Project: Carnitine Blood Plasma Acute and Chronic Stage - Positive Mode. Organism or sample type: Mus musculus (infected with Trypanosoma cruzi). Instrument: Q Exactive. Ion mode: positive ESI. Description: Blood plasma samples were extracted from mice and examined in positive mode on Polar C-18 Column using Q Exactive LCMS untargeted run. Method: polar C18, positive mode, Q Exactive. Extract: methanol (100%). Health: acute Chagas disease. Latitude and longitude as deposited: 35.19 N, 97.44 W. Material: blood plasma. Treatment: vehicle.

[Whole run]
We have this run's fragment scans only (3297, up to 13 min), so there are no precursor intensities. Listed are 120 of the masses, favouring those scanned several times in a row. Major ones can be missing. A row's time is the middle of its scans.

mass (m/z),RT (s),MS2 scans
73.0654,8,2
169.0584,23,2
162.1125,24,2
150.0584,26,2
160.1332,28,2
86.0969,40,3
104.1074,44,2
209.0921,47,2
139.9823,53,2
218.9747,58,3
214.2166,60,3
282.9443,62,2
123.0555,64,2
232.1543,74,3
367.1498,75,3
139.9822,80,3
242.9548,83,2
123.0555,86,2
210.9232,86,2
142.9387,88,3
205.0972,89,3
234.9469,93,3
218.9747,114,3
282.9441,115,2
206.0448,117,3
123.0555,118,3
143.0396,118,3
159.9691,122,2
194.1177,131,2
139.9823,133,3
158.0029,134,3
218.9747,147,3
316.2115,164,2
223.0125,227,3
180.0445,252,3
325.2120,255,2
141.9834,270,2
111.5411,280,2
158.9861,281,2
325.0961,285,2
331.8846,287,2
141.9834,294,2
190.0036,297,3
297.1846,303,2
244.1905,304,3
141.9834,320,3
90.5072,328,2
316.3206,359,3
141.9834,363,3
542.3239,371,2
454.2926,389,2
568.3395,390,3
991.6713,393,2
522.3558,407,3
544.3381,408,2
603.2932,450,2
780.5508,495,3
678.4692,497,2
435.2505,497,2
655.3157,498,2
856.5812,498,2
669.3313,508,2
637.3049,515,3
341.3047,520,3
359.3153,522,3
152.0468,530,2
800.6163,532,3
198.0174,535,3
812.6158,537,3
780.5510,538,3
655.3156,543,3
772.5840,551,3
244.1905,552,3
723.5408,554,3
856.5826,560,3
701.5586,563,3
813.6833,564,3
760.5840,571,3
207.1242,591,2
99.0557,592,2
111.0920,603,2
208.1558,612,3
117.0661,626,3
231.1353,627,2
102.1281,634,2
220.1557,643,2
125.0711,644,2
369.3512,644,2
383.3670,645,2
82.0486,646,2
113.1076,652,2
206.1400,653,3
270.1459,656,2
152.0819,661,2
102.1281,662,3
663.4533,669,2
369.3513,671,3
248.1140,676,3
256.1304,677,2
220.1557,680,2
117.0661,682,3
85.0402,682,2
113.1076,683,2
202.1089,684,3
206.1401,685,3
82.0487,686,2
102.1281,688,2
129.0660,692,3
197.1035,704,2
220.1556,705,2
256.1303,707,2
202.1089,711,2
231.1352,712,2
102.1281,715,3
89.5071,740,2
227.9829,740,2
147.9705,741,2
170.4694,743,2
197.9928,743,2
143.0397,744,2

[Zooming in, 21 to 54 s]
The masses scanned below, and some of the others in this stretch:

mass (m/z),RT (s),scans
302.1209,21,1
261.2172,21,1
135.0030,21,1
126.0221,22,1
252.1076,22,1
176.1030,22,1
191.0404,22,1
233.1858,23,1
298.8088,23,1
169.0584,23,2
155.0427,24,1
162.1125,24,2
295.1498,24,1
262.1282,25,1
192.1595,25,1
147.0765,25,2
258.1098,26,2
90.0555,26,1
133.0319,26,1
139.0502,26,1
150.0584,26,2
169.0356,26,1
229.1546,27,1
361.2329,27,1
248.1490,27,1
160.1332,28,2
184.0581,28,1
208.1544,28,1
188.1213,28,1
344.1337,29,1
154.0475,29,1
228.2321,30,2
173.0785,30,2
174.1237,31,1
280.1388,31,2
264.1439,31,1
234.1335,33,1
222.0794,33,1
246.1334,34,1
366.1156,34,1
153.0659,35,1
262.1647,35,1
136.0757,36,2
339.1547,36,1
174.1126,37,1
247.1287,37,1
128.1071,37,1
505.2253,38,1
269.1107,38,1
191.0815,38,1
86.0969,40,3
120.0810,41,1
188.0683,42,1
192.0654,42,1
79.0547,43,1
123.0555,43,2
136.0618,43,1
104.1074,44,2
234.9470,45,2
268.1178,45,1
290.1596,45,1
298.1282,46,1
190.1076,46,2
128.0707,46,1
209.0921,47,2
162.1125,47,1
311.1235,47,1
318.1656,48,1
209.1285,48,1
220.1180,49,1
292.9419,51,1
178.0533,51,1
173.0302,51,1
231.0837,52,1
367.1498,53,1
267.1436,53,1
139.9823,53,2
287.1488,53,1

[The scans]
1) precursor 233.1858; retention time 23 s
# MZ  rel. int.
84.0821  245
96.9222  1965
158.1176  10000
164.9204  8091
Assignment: Best ion formula, uncertain: C11H25N2O3+. Much of the strong signal is not assigned to this ion.

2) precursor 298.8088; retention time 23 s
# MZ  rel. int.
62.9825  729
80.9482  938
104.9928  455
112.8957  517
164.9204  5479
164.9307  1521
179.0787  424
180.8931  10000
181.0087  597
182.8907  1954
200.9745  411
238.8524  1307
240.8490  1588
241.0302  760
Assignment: Likely inorganic or metal-containing ion. Estimated probability 0.65.

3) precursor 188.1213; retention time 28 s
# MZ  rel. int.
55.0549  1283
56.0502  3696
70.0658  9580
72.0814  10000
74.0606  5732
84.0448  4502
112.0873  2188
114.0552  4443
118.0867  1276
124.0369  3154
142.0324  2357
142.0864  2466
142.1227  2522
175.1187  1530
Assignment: Small ions: 112.0873 C5H10N3+, 72.0814 C4H10N+, 70.0658 C4H8N+, 56.0502 C3H6N+, 55.0549 C4H7+. Commonly read as 70.0658 (proline immonium), though other structures fit. Formula: undetermined. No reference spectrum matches.

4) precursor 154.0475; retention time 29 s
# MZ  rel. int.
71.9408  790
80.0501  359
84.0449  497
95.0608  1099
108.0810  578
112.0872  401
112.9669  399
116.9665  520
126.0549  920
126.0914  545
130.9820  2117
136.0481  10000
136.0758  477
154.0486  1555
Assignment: Best ion formula, uncertain: C5H9NNaO3+. This ion alone may not settle the call. Much of the strong signal is not assigned to this ion.

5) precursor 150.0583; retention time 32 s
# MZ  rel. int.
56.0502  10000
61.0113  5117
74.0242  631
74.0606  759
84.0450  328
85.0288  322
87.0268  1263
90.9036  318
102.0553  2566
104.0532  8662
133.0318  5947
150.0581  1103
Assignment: Putatively Methionine (C5H11NO2S, [M+H]+): CSCCC(N)C(=O)O.
Fragment ions:
m/z 150.0581 C5H12NO2S+ precursor
m/z 133.0318 C5H9O2S+ (loss of NH3)
m/z 104.0532 C4H10NS+ (loss of CH2O2)
m/z 102.0553 C4H8NO2+ (loss of CH4S)
m/z 87.0268 C4H7S+ (loss of CH5NO2)
m/z 85.0288 C4H5O2+
m/z 84.0450 C4H6NO+
m/z 74.0606 C3H8NO+ (loss of C2H4OS)
m/z 74.0242 C2H4NO2+ (loss of C3H8S)
m/z 61.0113 C2H5S+ (loss of C3H7NO2)
m/z 56.0502 C3H6N+ (loss of C2H6O2S)

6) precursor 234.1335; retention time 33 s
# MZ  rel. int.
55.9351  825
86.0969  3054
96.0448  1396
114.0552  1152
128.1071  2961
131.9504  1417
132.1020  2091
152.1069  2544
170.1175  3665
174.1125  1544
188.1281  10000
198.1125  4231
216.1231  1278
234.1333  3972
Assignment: Likely formula C10H19NO5 ([M+H]+, ion C10H20NO5+). Estimated probability 0.92.
Fragment ions:
m/z 234.1333 C10H20NO5+ precursor
m/z 216.1231 C10H18NO4+ (loss of H2O)
m/z 198.1125 C10H16NO3+ (loss of 2 H2O)
m/z 188.1281 C9H18NO3+ (loss of CH2O2)
m/z 174.1125 C8H16NO3+ (loss of C2H4O2)
m/z 170.1175 C9H16NO2+ (loss of CH2O2 + H2O)
m/z 152.1069 C9H14NO+
m/z 132.1020 C6H14NO2+
m/z 128.1071 C7H14NO+
m/z 114.0552 C5H8NO2+
m/z 96.0448 C5H6NO+
m/z 86.0969 C5H12N+
Possible structures for C10H19NO5 [M+H]+ (probability):
CC(C)CC(NCC(O)CC(=O)O)C(=O)O (in silico), p=16%
CC(C)CC(NCCC(O)C(=O)O)C(=O)O, p=11%
not listed, p=73%

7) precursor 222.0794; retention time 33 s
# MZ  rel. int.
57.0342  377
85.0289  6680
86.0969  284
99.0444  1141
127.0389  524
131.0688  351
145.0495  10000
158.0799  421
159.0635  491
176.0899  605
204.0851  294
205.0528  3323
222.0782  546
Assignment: The ion is C8H16NO4S+. Estimated probability 0.97.
Fragment ions:
m/z 222.0782 C8H16NO4S+ precursor
m/z 205.0528 C8H13O4S+ (loss of NH3)
m/z 145.0495 C6H9O4+ (loss of C2H7NS)
m/z 127.0389 C6H7O3+
m/z 99.0444 C5H7O2+
m/z 85.0289 C4H5O2+

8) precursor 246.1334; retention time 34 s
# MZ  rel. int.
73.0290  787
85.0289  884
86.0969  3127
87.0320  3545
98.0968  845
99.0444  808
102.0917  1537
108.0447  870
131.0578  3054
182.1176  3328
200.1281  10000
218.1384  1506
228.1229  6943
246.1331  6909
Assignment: The ion is C11H20NO5+. Estimated probability 1.00.
Fragment ions:
m/z 246.1331 C11H20NO5+ precursor
m/z 228.1229 C11H18NO4+ (loss of H2O)
m/z 218.1384 C10H20NO4+ (loss of CO)
m/z 200.1281 C10H18NO3+ (loss of CH2O2)
m/z 182.1176 C10H16NO2+ (loss of CH2O2 + H2O)
m/z 108.0447 C6H6NO+
m/z 102.0917 C5H12NO+
m/z 99.0444 C5H7O2+
m/z 98.0968 C6H12N+
m/z 86.0969 C5H12N+
m/z 85.0289 C4H5O2+
m/z 73.0290 C3H5O2+

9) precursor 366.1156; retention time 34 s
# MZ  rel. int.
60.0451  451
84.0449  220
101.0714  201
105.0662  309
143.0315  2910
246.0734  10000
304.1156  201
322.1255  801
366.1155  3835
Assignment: Likely formula C15H21NO8 ([M+Na]+, ion C15H21NNaO8+). Estimated probability 0.98. Likely class: Carboxylic acids and derivatives.
Fragment ions:
m/z 366.1155 C15H21NNaO8+ precursor
m/z 246.0734 C11H13NNaO4+
m/z 143.0315 C4H8NaO4+
m/z 60.0451 C2H6NO+
Possible structures for C15H21NO8 [M+Na]+ (probability):
O=CC(NC(Cc1ccc(O)cc1)C(=O)O)C(O)C(O)C(O)CO (in silico), p=9%
N-(1-deoxy-fructopyranos-1-yl)-tyrosine betaine, O=C(O)C(Cc1ccc(O)cc1)NCC1(O)OCC(O)C(O)C1O, p=7%
O=C(O)C(Cc1ccc(O)cc1)N=CC(O)C(O)C(O)C(O)CO (in silico), p=3%
not listed, p=81%

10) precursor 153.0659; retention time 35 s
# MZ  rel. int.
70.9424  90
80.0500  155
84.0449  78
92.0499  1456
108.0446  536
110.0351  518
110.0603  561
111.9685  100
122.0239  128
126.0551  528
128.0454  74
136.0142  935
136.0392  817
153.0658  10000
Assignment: Best structure, with high confidence: N1-Methyl-2-pyridone-5-carboxamide, Cn1cc(C(N)=O)ccc1=O (C7H8N2O2, [M+H]+). Estimated probability 0.91.
Fragment ions:
m/z 153.0658 C7H9N2O2+ precursor
m/z 136.0392 C7H6NO2+ (loss of NH3)
m/z 126.0551 C6H8NO2+ (loss of HCN)
m/z 122.0239 C6H4NO2+ (loss of CH5N)
m/z 110.0603 C6H8NO+ (loss of HNCO)
m/z 108.0446 C6H6NO+ (loss of CH3NO)
m/z 92.0499 C6H6N+ (loss of CH3NO2)
m/z 84.0449 C4H6NO+ (loss of C3H3NO)
m/z 80.0500 C5H6N+ (loss of C2H3NO2)
Possible structures for C7H8N2O2 [M+H]+ (probability):
N1-Methyl-2-pyridone-5-carboxamide, Cn1cc(C(N)=O)ccc1=O, p=91%
N1-Methyl-4-pyridone-3-carboxamide, Cn1ccc(=O)c(C(N)=O)c1, p=5%
not listed, p=4%

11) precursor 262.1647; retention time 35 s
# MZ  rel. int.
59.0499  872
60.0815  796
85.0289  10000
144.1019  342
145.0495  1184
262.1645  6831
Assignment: acylcarnitine; CAR 5:0;O; C12H23NO5; [M+H]+.
Fragment ions:
m/z 262.1645 C12H24NO5+ precursor
m/z 145.0495 C6H9O4+
m/z 85.0289 C4H5O2+
m/z 60.0815 C3H10N+
m/z 59.0499 C3H7O+

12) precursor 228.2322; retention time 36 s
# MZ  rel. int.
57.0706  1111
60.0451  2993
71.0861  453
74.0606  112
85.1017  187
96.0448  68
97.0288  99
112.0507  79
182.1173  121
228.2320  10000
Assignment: Likely formula C14H29NO ([M+H]+, ion C14H30NO+). Estimated probability 0.92.
Fragment ions:
m/z 228.2320 C14H30NO+ precursor
m/z 85.1017 C6H13+
m/z 71.0861 C5H11+
m/z 60.0451 C2H6NO+
m/z 57.0706 C4H9+
Possible structures for C14H29NO [M+H]+ (probability):
N-dodecylacetamide, CCCCCCCCCCCCNC(C)=O, p=48%
not listed, p=52%

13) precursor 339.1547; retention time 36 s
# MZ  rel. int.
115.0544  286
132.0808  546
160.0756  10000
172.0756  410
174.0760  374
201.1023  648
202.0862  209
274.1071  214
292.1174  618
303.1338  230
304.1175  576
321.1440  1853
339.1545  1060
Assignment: Likely formula C16H22N2O6 ([M+H]+, ion C16H23N2O6+). Estimated probability 1.00.
Fragment ions:
m/z 339.1545 C16H23N2O6+ precursor
m/z 304.1175 C16H18NO5+ (loss of H2O + NH3)
m/z 201.1023 C12H13N2O+
m/z 172.0756 C11H10NO+
m/z 160.0756 C10H10NO+
m/z 132.0808 C9H10N+
Possible structures for C16H22N2O6 [M+H]+ (probability):
Oc1ccc2[nH]cc(CCNCC3(O)OCC(O)C(O)C3O)c2c1, p=11%
OCC1OC(O)C(NCCc2c[nH]c3ccc(O)cc23)C(O)C1O (in silico), p=4%
OCC1OC(NCCc2c[nH]c3ccc(O)cc23)C(O)C(O)C1O (in silico), p=4%
not listed, p=81%

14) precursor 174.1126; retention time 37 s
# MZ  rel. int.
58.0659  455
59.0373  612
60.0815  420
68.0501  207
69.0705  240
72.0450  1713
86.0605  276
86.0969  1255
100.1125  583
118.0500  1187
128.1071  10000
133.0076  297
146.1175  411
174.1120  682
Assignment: The ion is C8H16NO3+. Estimated probability 1.00.
Fragment ions:
m/z 174.1120 C8H16NO3+ precursor
m/z 146.1175 C7H16NO2+ (loss of CO)
m/z 128.1071 C7H14NO+ (loss of CH2O2)
m/z 118.0500 C4H8NO3+ (loss of C4H8)
m/z 100.1125 C6H14N+ (loss of C2H2O3)
m/z 86.0969 C5H12N+ (loss of C3H4O3)
m/z 72.0450 C3H6NO+
m/z 60.0815 C3H10N+
m/z 58.0659 C3H8N+

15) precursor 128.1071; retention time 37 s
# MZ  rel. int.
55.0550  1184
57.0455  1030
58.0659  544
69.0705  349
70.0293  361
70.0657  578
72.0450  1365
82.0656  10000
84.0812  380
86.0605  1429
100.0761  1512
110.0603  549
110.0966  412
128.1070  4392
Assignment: The ion is C7H14NO+. Estimated probability 0.97.
Fragment ions:
m/z 128.1070 C7H14NO+ precursor
m/z 110.0966 C7H12N+ (loss of H2O)
m/z 100.0761 C5H10NO+ (loss of C2H4)
m/z 86.0605 C4H8NO+ (loss of C3H6)
m/z 82.0656 C5H8N+ (loss of C2H6O)
m/z 72.0450 C3H6NO+ (loss of C4H8)
m/z 70.0657 C4H8N+ (loss of C3H6O)
m/z 58.0659 C3H8N+ (loss of C4H6O)
m/z 55.0550 C4H7+ (loss of C3H7NO)

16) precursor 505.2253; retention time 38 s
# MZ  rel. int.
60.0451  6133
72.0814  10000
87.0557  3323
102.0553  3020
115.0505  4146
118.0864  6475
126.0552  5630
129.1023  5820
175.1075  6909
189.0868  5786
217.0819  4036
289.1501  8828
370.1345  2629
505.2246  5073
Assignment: Likely formula C19H32N6O10 ([M+H]+, ion C19H33N6O10+). Estimated probability 0.92.
Fragment ions:
m/z 505.2246 C19H33N6O10+ precursor
m/z 217.0819 C8H13N2O5+
m/z 189.0868 C7H13N2O4+
m/z 175.1075 C7H15N2O3+
m/z 129.1023 C6H13N2O+
m/z 126.0552 C6H8NO2+
m/z 118.0864 C5H12NO2+
m/z 115.0505 C4H7N2O2+
m/z 102.0553 C4H8NO2+
m/z 87.0557 C3H7N2O+
m/z 72.0814 C4H10N+
m/z 60.0451 C2H6NO+
Possible structures for C19H32N6O10 [M+H]+ (probability):
CC(C)C(NC(=O)CNC(=O)CNC(=O)CNC(=O)C(CCC(=O)O)NC(=O)C(N)CO)C(=O)O (in silico), p=19%
not listed, p=81%

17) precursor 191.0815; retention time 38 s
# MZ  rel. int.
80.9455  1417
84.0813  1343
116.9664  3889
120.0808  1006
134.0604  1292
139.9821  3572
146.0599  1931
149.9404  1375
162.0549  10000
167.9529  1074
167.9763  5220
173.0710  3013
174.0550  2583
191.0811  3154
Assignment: The ion is C10H11N2O2+. Estimated probability 1.00.
Fragment ions:
m/z 191.0811 C10H11N2O2+ precursor
m/z 174.0550 C10H8NO2+ (loss of NH3)
m/z 173.0710 C10H9N2O+ (loss of H2O)
m/z 162.0549 C9H8NO2+ (loss of CH3N)
m/z 146.0599 C9H8NO+ (loss of CH3NO)
m/z 134.0604 C8H8NO+ (loss of C2H3NO)
m/z 120.0808 C8H10N+ (loss of C2HNO2)

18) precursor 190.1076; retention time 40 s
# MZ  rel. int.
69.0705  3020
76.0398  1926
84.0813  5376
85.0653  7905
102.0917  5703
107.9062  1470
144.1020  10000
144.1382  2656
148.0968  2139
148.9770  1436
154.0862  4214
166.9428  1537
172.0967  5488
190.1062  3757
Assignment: The ion is C8H16NO4+. Estimated probability 0.99.
Fragment ions:
m/z 190.1062 C8H16NO4+ precursor
m/z 172.0967 C8H14NO3+ (loss of H2O)
m/z 154.0862 C8H12NO2+ (loss of 2 H2O)
m/z 148.0968 C6H14NO3+ (loss of C2H2O)
m/z 144.1020 C7H14NO2+ (loss of CH2O2)
m/z 102.0917 C5H12NO+ (loss of C3H4O3)
m/z 85.0653 C5H9O+
m/z 84.0813 C5H10N+
m/z 76.0398 C2H6NO2+
m/z 69.0705 C5H9+

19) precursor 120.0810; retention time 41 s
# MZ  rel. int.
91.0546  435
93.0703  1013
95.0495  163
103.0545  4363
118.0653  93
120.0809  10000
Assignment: The ion is C8H10N+. Estimated probability 1.00.
Fragment ions:
m/z 120.0809 C8H10N+ precursor
m/z 103.0545 C8H7+ (loss of NH3)
m/z 93.0703 C7H9+ (loss of HCN)
m/z 91.0546 C7H7+ (loss of CH3N)

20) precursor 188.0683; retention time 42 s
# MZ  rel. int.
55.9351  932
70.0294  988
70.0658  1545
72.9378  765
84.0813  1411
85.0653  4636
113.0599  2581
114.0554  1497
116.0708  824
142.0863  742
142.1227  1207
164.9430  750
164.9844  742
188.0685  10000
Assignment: Best ion formula, uncertain: C9H11NNaO2+. This ion alone may not settle the call. Estimated probability 0.85.
Fragment ions:
m/z 188.0685 C9H11NNaO2+ precursor
m/z 116.0708 C5H10NO2+ (loss of C4HNa)
m/z 114.0554 C5H8NO2+ (loss of C4H3Na)
m/z 113.0599 C6H9O2+ (loss of C3H2NNa)
m/z 85.0653 C5H9O+
m/z 84.0813 C5H10N+
m/z 70.0658 C4H8N+
m/z 70.0294 C3H4NO+

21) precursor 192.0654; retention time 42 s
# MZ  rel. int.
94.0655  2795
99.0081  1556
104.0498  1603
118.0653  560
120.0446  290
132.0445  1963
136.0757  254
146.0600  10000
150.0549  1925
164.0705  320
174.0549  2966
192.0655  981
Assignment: The ion is C10H10NO3+. Estimated probability 1.00.
Fragment ions:
m/z 192.0655 C10H10NO3+ precursor
m/z 174.0549 C10H8NO2+ (loss of H2O)
m/z 150.0549 C8H8NO2+ (loss of C2H2O)
m/z 146.0600 C9H8NO+ (loss of CH2O2)
m/z 132.0445 C8H6NO+ (loss of C2H4O2)
m/z 118.0653 C8H8N+ (loss of C2H2O3)
m/z 104.0498 C7H6N+ (loss of C3H4O3)
m/z 99.0081 C4H3O3+ (loss of C6H7N)
m/z 94.0655 C6H8N+ (loss of C4H2O3)

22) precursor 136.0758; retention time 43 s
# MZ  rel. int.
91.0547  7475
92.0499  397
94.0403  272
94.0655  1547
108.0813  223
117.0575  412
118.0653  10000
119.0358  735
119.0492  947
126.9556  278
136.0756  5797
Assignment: The ion is C8H10NO+. Estimated probability 1.00. Likely class: Organooxygen compounds. May be an in-source fragment.
Fragment ions:
m/z 136.0756 C8H10NO+ precursor
m/z 119.0492 C8H7O+ (loss of NH3)
m/z 118.0653 C8H8N+ (loss of H2O)
m/z 94.0655 C6H8N+ (loss of C2H2O)
m/z 91.0547 C7H7+ (loss of CH3NO)

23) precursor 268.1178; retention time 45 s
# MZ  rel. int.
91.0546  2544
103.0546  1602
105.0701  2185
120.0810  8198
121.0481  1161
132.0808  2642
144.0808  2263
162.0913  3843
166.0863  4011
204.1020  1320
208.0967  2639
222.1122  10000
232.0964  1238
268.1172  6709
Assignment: Likely formula C13H17NO5 ([M+H]+, ion C13H18NO5+). Estimated probability 0.94. Likely class: Carboxylic acids and derivatives.
Fragment ions:
m/z 268.1172 C13H18NO5+ precursor
m/z 222.1122 C12H16NO3+ (loss of CH2O2)
m/z 208.0967 C11H14NO3+ (loss of C2H4O2)
m/z 204.1020 C12H14NO2+ (loss of CH2O2 + H2O)
m/z 166.0863 C9H12NO2+
m/z 162.0913 C10H12NO+
m/z 144.0808 C10H10N+
m/z 132.0808 C9H10N+
m/z 120.0810 C8H10N+
m/z 105.0701 C8H9+
m/z 103.0546 C8H7+
m/z 91.0546 C7H7+

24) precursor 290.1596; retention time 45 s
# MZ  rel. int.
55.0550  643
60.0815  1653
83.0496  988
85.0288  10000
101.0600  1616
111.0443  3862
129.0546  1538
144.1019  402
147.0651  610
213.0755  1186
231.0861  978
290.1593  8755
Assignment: C13H23NO6, seen as [M+H]+: CAR 6:1;O2.
Fragment ions:
m/z 290.1593 C13H24NO6+ precursor
m/z 231.0861 C10H15O6+ (loss of C3H9N)
m/z 213.0755 C10H13O5+
m/z 144.1019 C7H14NO2+
m/z 129.0546 C6H9O3+
m/z 111.0443 C6H7O2+
m/z 101.0600 C5H9O2+
m/z 85.0288 C4H5O2+
m/z 83.0496 C5H7O+
m/z 60.0815 C3H10N+
m/z 55.0550 C4H7+

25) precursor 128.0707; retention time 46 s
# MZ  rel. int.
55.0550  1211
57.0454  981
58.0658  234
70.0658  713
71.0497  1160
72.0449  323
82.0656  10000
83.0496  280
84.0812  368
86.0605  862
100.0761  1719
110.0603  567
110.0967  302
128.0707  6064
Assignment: The ion is C6H10NO2+. Estimated probability 1.00.
Fragment ions:
m/z 128.0707 C6H10NO2+ precursor
m/z 110.0603 C6H8NO+ (loss of H2O)
m/z 100.0761 C5H10NO+ (loss of CO)
m/z 86.0605 C4H8NO+ (loss of C2H2O)
m/z 82.0656 C5H8N+ (loss of CH2O2)
m/z 71.0497 C4H7O+ (loss of C2H3NO)
m/z 70.0658 C4H8N+ (loss of C2H2O2)
m/z 55.0550 C4H7+ (loss of C2H3NO2)

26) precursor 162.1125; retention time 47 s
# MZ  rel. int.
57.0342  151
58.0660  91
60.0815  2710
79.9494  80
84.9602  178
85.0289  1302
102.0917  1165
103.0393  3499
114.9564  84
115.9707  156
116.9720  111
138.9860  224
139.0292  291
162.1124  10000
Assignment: The ion is C7H16NO3+. Estimated probability 1.00.
Fragment ions:
m/z 162.1124 C7H16NO3+ precursor
m/z 103.0393 C4H7O3+ (loss of C3H9N)
m/z 102.0917 C5H12NO+ (loss of C2H4O2)
m/z 85.0289 C4H5O2+
m/z 60.0815 C3H10N+
m/z 57.0342 C3H5O+

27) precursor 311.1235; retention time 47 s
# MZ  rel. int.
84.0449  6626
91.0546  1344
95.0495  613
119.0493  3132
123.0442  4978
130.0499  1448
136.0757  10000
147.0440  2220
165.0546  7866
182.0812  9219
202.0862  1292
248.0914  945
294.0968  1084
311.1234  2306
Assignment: [M+H]+ of Glutamyltyrosine (C14H18N2O6); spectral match. NC(CCC(=O)NC(Cc1ccc(O)cc1)C(=O)O)C(=O)O.
Fragment ions:
m/z 311.1234 C14H19N2O6+ precursor
m/z 294.0968 C14H16NO6+ (loss of NH3)
m/z 248.0914 C13H14NO4+ (loss of CH5NO2)
m/z 202.0862 C12H12NO2+
m/z 182.0812 C9H12NO3+ (*NC(Cc1ccc(O)cc1)C(=O)O)
m/z 165.0546 C9H9O3+ (*C(Cc1ccc(O)cc1)C(=O)O)
m/z 147.0440 C9H7O2+
m/z 136.0757 C8H10NO+ tyrosine immonium
m/z 130.0499 C5H8NO3+ (*C(=O)CCC(N)C(=O)O)
m/z 123.0442 C7H7O2+
m/z 119.0493 C8H7O+
m/z 95.0495 C6H7O+ (*c1ccc(O)cc1)
m/z 91.0546 C7H7+ benzyl/tropylium
m/z 84.0449 C4H6NO+

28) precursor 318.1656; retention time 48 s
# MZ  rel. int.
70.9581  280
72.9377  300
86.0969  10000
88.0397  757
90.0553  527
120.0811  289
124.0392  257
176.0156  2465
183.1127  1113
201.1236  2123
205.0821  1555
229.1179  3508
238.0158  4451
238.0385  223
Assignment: Tentatively Ile-Asp-Ala, CCC(C)C(N)C(=O)NC(CC(=O)O)C(=O)NC(C)C(=O)O or a related isomer (C13H23N3O6, [M+H]+). Estimated probability 0.52.
Fragment ions:
m/z 229.1179 C10H17N2O4+ (loss of C3H7NO2)
m/z 205.0821 C7H13N2O5+
m/z 201.1236 C9H17N2O3+
m/z 183.1127 C9H15N2O2+
m/z 90.0553 C3H8NO2+
m/z 88.0397 C3H6NO2+
m/z 86.0969 C5H12N+
Possible structures for C13H23N3O6 [M+H]+ (probability):
Ile-Asp-Ala, CCC(C)C(N)C(=O)NC(CC(=O)O)C(=O)NC(C)C(=O)O, p=43%
Leu-Asp-Ala, CC(C)CC(N)C(=O)NC(CC(=O)O)C(=O)NC(C)C(=O)O, p=9%
not listed, p=48%

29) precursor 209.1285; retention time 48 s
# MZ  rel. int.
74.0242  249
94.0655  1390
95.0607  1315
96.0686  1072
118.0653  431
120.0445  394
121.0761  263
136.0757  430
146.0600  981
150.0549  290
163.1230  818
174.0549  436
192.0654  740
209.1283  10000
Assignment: The ion is C11H17N2O2+. Estimated probability 1.00.
Fragment ions:
m/z 209.1283 C11H17N2O2+ precursor
m/z 163.1230 C10H15N2+ (loss of CH2O2)
m/z 150.0549 C8H8NO2+ (loss of C3H9N)
m/z 146.0600 C9H8NO+
m/z 136.0757 C8H10NO+ (loss of C3H7NO)
m/z 121.0761 C7H9N2+ (loss of C4H8O2)
m/z 120.0445 C7H6NO+ (loss of C4H11NO)
m/z 118.0653 C8H8N+ (loss of C3H9NO2)
m/z 95.0607 C5H7N2+
m/z 94.0655 C6H8N+
m/z 74.0242 C2H4NO2+

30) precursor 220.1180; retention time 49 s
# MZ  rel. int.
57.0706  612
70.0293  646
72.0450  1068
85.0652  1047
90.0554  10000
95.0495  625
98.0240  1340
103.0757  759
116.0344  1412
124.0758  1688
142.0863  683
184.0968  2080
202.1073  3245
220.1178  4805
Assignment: C9H17NO5, seen as [M+H]+. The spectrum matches pantothenic acid, CC(C)(CO)C(O)C(=O)NCCC(=O)O (MSI level 2). Stereochemistry is not determined.
Fragment ions:
m/z 220.1178 C9H18NO5+ precursor
m/z 202.1073 C9H16NO4+ (loss of H2O)
m/z 184.0968 C9H14NO3+ (loss of 2 H2O)
m/z 142.0863 C7H12NO2+ (loss of C2H6O3)
m/z 124.0758 C7H10NO+
m/z 116.0344 C4H6NO3+ (*C(=O)NCCC(=O)O)
m/z 103.0757 C5H11O2+ (*C(O)C(C)(C)CO)
m/z 98.0240 C4H4NO2+
m/z 95.0495 C6H7O+
m/z 90.0554 C3H8NO2+
m/z 85.0652 C5H9O+
m/z 72.0450 C3H6NO+
m/z 70.0293 C3H4NO+
m/z 57.0706 C4H9+

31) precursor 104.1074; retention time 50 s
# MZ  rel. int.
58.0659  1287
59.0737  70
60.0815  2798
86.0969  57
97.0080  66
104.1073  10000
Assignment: Tentatively Choline, C[N+](C)(C)CCO or a related isomer (C5H14NO, [M]+). Estimated probability 0.62. Likely class: Organonitrogen compounds.
Fragment ions:
m/z 104.1073 C5H14NO+ precursor
m/z 60.0815 C3H10N+ (loss of C2H4O)
m/z 58.0659 C3H8N+ (loss of C2H6O)
Possible structures for C5H14NO [M]+ (probability):
Choline, C[N+](C)(C)CCO, p=47%
not listed, p=53%

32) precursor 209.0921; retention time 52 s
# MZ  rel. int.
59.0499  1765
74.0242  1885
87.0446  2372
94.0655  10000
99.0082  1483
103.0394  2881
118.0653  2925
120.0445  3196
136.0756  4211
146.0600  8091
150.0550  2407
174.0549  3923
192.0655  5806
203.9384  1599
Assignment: [M+H]+ of C10H12N2O3. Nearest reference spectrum Kynurenine, Nc1ccccc1C(=O)CC(N)C(=O)O; the fit is partial, so an isomer is as likely.
Fragment ions:
m/z 192.0655 C10H10NO3+ (loss of NH3)
m/z 174.0549 C10H8NO2+ (loss of H2O + NH3)
m/z 150.0550 C8H8NO2+ (loss of C2H5NO)
m/z 146.0600 C9H8NO+ (loss of CH5NO2)
m/z 136.0756 C8H10NO+ (loss of C2H3NO2)
m/z 120.0445 C7H6NO+ (loss of C3H7NO2)
m/z 118.0653 C8H8N+ (loss of C2H5NO3)
m/z 99.0082 C4H3O3+
m/z 94.0655 C6H8N+
m/z 74.0242 C2H4NO2+

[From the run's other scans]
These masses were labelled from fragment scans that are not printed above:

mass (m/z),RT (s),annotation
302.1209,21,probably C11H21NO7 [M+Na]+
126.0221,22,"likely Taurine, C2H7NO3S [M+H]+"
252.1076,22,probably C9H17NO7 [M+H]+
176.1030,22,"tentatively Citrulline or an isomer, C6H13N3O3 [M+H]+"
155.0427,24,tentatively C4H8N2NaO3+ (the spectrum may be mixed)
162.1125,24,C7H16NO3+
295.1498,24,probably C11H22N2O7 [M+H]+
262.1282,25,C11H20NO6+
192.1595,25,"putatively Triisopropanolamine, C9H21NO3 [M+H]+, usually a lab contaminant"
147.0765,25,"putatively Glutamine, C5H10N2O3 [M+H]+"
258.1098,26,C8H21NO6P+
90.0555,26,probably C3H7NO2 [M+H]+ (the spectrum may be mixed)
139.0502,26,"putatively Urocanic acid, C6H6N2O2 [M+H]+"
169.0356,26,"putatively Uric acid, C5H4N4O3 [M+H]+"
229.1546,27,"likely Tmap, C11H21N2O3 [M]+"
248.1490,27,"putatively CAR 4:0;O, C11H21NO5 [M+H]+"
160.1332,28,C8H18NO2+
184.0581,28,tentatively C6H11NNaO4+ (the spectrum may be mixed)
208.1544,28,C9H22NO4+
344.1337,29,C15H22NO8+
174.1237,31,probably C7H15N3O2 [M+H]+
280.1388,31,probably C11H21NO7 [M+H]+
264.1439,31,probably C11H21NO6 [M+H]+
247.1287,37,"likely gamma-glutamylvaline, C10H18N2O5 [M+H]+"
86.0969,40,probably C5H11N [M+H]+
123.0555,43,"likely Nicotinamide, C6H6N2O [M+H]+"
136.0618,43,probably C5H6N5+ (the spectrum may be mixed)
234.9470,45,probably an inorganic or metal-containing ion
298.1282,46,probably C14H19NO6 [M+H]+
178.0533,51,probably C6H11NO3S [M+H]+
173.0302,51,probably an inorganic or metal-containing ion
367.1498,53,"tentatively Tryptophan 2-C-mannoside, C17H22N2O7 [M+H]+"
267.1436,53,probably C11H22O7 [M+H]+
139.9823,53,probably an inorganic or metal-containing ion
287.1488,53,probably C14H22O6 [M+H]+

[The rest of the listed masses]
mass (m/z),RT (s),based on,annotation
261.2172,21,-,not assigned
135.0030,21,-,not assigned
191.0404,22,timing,probably [M+2Na-H]+ of the molecule that gives 147.0765 (putatively Glutamine)
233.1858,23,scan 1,tentatively C11H25N2O3+ (the spectrum may be mixed)
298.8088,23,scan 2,probably an inorganic or metal-containing ion
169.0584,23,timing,probably [M+Na]+ of the molecule that gives 147.0765 (putatively Glutamine)
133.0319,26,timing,probably [M+H-NH3]+ of the molecule that gives 150.0584 (putatively Methionine)
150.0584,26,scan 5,"putatively Methionine, C5H11NO2S [M+H]+"
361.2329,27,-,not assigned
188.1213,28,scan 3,not assigned
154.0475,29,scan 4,tentatively C5H9NNaO3+ (the spectrum may be mixed)
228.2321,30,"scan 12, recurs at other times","probably C14H29NO [M+H]+ (perhaps background, or a peak's tail)"
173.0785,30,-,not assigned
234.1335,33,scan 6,probably C10H19NO5 [M+H]+
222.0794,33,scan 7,C8H16NO4S+
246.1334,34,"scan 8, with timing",probably [M+H-H2O]+ of the molecule that gives 264.1439 (C11H21NO6)
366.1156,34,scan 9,probably C15H21NO8 [M+Na]+
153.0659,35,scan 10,"N1-Methyl-2-pyridone-5-carboxamide, C7H8N2O2 [M+H]+"
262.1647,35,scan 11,"CAR 5:0;O, C12H23NO5 [M+H]+"
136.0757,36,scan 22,C8H10NO+
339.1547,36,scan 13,probably C16H22N2O6 [M+H]+
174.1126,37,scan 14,C8H16NO3+
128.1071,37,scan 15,C7H14NO+
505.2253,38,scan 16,probably C19H32N6O10 [M+H]+
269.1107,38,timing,probably [M+Na]+ of the molecule that gives 247.1287 (likely gamma-glutamylvaline)
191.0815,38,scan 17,C10H11N2O2+
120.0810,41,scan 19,C8H10N+
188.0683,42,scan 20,tentatively C9H11NNaO2+
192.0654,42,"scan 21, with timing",probably [M+H-NH3]+ of the molecule that gives 209.0921 (tentatively Kynurenine or an isomer)
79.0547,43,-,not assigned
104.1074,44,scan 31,"tentatively Choline or an isomer, C5H14NO [M]+"
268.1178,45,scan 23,probably C13H17NO5 [M+H]+
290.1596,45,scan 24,"putatively CAR 6:1;O2, C13H23NO6 [M+H]+"
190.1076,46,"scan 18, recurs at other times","C8H16NO4+ (perhaps background, or a peak's tail)"
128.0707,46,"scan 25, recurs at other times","C6H10NO2+ (perhaps background, or a peak's tail)"
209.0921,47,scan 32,"tentatively Kynurenine or an isomer, C10H12N2O3 [M+H]+"
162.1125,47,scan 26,C7H16NO3+
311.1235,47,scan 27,"putatively Glutamyltyrosine, C14H18N2O6 [M+H]+"
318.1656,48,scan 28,"tentatively Ile-Asp-Ala or an isomer, C13H23N3O6 [M+H]+"
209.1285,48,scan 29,C11H17N2O2+
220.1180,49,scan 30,"putatively pantothenic acid, C9H17NO5 [M+H]+"
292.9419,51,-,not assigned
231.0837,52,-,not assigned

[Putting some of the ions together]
- At 25 s, 3 masses probably come from one molecule, putatively Glutamine (C5H10N2O3): 147.0765 [M+H]+, 169.0584 [M+Na]+ and 191.0404 [M+2Na-H]+.
- At 26 s, 2 masses probably come from one molecule, putatively Methionine (C5H11NO2S): 150.0584 [M+H]+ and 133.0319 [M+H-NH3]+.
- At 31 s, 2 masses probably come from one molecule, C11H21NO6: 264.1439 [M+H]+ and 246.1334 [M+H-H2O]+.
- At 37 s, 2 masses probably come from one molecule, likely gamma-glutamylvaline (C10H18N2O5): 247.1287 [M+H]+ and 269.1107 [M+Na]+.
- At 47 s, 2 masses probably come from one molecule, tentatively Kynurenine or an isomer (C10H12N2O3): 209.0921 [M+H]+ and 192.0654 [M+H-NH3]+.